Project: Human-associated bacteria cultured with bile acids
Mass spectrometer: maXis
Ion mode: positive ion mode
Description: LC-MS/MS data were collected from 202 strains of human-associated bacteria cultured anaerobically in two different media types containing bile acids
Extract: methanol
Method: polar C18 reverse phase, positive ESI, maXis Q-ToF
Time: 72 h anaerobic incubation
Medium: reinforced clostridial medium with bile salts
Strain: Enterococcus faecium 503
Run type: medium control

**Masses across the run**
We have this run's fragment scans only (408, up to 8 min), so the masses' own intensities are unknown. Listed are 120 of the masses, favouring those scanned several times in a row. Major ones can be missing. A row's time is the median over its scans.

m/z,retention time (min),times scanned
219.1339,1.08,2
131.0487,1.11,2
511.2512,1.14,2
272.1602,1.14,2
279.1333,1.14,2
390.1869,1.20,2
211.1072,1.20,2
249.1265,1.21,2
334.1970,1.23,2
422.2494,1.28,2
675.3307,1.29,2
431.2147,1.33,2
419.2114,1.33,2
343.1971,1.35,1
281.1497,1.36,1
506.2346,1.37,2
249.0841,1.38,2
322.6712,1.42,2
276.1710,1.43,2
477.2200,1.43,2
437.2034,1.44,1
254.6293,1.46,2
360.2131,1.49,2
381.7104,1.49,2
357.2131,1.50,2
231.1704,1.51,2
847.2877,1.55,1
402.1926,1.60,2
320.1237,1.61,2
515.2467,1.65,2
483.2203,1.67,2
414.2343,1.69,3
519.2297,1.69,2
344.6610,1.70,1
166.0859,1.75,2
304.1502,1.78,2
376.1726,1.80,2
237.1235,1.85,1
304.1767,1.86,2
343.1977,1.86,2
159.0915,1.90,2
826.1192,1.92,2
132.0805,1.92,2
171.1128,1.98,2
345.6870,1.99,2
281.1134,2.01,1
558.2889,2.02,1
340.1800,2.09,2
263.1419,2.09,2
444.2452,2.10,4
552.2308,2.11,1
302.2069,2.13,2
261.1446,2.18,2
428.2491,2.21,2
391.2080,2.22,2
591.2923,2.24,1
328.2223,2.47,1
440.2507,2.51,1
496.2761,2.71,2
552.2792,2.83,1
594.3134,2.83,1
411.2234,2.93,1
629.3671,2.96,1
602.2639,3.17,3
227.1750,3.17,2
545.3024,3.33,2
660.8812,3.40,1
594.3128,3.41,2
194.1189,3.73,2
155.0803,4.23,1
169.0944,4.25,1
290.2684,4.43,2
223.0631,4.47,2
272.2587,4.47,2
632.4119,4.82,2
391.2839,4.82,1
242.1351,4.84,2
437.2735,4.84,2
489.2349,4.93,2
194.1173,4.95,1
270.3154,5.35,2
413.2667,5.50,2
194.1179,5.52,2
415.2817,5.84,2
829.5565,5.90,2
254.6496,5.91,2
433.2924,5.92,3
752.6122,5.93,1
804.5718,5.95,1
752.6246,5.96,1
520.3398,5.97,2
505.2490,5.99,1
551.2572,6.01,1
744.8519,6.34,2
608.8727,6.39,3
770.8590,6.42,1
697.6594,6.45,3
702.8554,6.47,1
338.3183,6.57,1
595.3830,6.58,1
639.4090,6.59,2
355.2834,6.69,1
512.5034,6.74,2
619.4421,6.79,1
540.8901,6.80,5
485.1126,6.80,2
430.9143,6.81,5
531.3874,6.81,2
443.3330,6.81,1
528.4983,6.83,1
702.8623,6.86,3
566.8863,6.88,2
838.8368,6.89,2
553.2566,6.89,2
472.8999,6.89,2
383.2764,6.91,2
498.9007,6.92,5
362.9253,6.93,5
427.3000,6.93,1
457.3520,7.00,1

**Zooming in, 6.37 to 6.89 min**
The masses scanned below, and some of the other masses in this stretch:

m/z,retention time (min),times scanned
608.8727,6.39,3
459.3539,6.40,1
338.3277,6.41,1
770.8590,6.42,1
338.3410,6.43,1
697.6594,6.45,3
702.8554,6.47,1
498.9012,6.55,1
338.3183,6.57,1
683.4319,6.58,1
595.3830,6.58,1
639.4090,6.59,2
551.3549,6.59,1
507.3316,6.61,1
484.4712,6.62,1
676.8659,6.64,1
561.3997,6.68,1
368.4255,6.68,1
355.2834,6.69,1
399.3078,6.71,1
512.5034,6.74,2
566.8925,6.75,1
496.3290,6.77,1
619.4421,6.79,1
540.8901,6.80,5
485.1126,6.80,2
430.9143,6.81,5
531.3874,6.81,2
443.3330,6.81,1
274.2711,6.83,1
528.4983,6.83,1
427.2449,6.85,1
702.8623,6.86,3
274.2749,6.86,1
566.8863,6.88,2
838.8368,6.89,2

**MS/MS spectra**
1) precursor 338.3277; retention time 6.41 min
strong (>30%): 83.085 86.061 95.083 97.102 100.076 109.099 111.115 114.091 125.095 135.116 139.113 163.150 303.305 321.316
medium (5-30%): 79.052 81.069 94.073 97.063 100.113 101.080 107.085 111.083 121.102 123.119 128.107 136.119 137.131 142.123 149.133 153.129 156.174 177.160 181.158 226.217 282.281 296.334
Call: By mass alone: 121.102 C9H13+, 97.102 C7H13+, 86.061 C4H8NO+, 83.085 C6H11+, 81.069 C6H9+. No formula scored well. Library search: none.

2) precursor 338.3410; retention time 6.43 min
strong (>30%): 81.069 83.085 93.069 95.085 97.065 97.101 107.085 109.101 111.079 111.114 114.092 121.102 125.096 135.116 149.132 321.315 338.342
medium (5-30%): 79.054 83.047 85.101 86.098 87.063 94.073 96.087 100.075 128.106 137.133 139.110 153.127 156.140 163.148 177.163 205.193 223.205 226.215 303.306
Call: Ion C22H44NO+, likely [M+H]+ of C22H43NO; structure open.
Peaks: 79.054 C6H7+; 81.069 C6H9+; 83.085 C6H11+; 85.101 C6H13+; 93.069 C7H9+; 95.085 C7H11+; 97.065 C6H9O+; 97.101 C7H13+; 100.075 C5H10NO+; 107.085 C8H11+; 109.101 C8H13+; 114.092 C6H12NO+; 121.102 C9H13+; 125.096 C8H13O+; 128.106 C7H14NO+; 135.116 C10H15+; 137.133 C10H17+; 149.132 C11H17+; 153.127 C10H17O+; 163.148 C12H19+; 177.163 C13H21+; 223.205 C15H27O+; 303.306 C22H39+; 321.315 C22H41O+; 338.342 C22H44NO+ precursor

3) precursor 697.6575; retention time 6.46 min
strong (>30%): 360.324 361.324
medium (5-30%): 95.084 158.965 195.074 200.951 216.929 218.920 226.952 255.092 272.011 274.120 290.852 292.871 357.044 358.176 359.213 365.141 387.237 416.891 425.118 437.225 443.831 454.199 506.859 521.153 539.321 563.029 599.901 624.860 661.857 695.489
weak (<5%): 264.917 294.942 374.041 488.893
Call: Elutes with scan 2, and the two masses fit one molecule, C22H43NO, as [M+H]+ there and [2M+Na]+ here. So this ion is probably C44H86N2NaO2+.

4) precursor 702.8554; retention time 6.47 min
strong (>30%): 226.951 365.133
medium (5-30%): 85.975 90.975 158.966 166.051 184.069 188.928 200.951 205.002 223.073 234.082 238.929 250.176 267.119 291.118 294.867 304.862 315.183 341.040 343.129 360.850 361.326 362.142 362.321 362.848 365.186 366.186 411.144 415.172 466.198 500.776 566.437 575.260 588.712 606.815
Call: Probably not a sample metabolite as such: salt cluster ion, C7H14O21P2Na9+. A better scan would help confirm this.

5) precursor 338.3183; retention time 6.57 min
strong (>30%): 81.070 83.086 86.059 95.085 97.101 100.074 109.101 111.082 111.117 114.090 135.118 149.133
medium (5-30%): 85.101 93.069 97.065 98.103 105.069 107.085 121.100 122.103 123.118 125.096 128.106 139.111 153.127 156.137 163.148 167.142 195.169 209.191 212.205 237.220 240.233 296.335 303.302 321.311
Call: By mass alone: 149.133 C11H17+, 123.118 C9H15+, 111.117 C8H15+, 109.101 C8H13+, 107.085 C8H11+, 97.101 C7H13+, 97.065 C6H9O+, 95.085 C7H11+, 93.069 C7H9+, 86.059 C4H8NO+, 85.101 C6H13+, 83.086 C6H11+, 81.070 C6H9+. No formula scored well. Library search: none.

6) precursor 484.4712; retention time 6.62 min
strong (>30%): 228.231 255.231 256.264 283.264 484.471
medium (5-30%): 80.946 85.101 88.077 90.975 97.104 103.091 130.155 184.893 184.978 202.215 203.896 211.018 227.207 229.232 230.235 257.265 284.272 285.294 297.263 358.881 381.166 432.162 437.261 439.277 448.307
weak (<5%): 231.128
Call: Best ion formula, uncertain: C30H62NO3+.
Peaks: 85.101 C6H13+; 228.231 C14H30NO+; 255.231 C16H31O2+; 256.264 C16H34NO+; 283.264 C18H35O2+; 484.471 C30H62NO3+ precursor

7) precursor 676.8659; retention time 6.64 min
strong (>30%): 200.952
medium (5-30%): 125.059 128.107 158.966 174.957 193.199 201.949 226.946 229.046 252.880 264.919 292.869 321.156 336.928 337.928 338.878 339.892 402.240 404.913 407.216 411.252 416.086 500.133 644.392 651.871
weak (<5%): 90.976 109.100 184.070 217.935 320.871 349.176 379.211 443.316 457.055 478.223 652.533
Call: Likely inorganic or metal-containing ion. A better scan would help confirm this.

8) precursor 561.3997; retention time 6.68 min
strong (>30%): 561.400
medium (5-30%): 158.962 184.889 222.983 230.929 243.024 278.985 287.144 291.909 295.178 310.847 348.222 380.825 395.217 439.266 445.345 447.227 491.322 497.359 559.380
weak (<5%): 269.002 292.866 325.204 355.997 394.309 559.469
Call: Best ion formula, uncertain: C28H58NaO9+. A better scan would help confirm this.

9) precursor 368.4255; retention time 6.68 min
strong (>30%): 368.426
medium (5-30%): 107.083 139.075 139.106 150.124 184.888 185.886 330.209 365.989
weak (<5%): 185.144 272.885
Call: Best ion formula, uncertain: C25H54N+.

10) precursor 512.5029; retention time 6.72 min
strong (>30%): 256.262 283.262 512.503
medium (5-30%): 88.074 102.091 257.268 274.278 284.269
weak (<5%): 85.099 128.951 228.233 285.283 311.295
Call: The ion is C32H66NO3+. A better scan would help confirm this.
Peaks: 102.091 C5H12NO+; 256.262 C16H34NO+; 283.262 C18H35O2+; 512.503 C32H66NO3+ precursor

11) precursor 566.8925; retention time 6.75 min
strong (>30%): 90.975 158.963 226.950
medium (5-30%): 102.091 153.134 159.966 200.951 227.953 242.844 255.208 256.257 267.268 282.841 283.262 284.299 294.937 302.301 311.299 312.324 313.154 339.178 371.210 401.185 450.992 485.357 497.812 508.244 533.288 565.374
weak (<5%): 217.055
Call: Likely salt cluster ion. A better scan would help confirm this.

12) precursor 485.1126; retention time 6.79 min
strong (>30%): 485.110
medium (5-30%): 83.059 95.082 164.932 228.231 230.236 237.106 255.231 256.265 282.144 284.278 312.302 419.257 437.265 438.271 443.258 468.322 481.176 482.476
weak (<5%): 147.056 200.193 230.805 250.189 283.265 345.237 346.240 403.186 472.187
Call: Best ion formula, uncertain: C23H21F3N2NaO3S+. Another ion of the same compound would help confirm this.

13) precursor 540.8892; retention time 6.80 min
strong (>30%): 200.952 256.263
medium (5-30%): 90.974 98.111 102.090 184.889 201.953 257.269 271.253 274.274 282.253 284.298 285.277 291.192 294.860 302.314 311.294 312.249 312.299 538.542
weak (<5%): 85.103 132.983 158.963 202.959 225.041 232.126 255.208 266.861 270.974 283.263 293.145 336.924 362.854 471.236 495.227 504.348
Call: Likely inorganic or metal-containing ion. A better scan would help confirm this.

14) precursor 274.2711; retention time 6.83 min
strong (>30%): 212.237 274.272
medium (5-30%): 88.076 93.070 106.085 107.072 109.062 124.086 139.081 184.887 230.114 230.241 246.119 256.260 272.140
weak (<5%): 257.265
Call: Neutral losses: H2O to 256.260. No formula scored well. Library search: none.

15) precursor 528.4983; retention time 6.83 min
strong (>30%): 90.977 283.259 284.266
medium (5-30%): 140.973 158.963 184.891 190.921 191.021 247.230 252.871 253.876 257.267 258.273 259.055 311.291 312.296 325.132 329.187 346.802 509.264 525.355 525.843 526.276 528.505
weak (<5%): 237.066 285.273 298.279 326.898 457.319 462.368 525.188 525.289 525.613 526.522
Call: Best ion formula, uncertain: C32H66NO4+. A better scan would help confirm this. Much of the strong signal is not assigned to this ion.

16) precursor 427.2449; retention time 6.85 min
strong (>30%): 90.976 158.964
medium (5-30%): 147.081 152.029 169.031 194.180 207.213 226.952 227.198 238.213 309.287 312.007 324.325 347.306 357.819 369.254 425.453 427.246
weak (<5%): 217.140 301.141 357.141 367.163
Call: Best ion formula, uncertain: C24H36NaO5+. A better scan would help confirm this. Much of the strong signal is not assigned to this ion.

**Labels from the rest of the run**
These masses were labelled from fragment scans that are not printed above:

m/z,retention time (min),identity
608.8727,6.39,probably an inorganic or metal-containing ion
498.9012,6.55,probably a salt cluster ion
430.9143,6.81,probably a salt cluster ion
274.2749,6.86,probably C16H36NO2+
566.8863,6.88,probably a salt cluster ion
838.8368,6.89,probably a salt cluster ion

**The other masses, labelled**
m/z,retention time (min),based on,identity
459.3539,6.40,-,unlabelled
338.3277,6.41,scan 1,unlabelled
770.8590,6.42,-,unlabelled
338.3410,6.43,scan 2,probably C22H43NO [M+H]+
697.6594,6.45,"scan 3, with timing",probably [2M+Na]+ of the molecule that gives 338.3410 (C22H43NO)
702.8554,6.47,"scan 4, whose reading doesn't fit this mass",unlabelled
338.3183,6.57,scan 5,unlabelled
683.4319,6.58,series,"probably an ethoxylated polymer, one of a series with steps of C2H4O"
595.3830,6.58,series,"probably an ethoxylated polymer, one of a series with steps of C2H4O"
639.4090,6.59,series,"probably an ethoxylated polymer, one of a series with steps of C2H4O"
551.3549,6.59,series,"probably an ethoxylated polymer, one of a series with steps of C2H4O"
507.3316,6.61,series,"probably an ethoxylated polymer, one of a series with steps of C2H4O"
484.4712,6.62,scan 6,tentatively C30H62NO3+
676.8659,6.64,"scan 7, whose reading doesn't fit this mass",unlabelled
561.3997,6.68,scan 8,tentatively C28H58NaO9+
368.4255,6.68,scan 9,tentatively C25H54N+
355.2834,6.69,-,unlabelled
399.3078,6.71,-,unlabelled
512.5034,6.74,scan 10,probably C32H66NO3+
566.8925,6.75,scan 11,probably a salt cluster ion
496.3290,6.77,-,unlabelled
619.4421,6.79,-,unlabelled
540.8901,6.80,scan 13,probably an inorganic or metal-containing ion
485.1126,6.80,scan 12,tentatively C23H21F3N2NaO3S+
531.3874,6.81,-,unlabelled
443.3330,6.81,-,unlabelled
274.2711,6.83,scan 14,unlabelled
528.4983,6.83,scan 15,tentatively C32H66NO4+ (the spectrum may be mixed)
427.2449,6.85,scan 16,tentatively C24H36NaO5+ (the spectrum may be mixed)
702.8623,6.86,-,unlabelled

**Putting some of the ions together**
- At 6.43 min, 2 masses probably come from one molecule, C22H43NO: 338.3410 [M+H]+ and 697.6594 [2M+Na]+.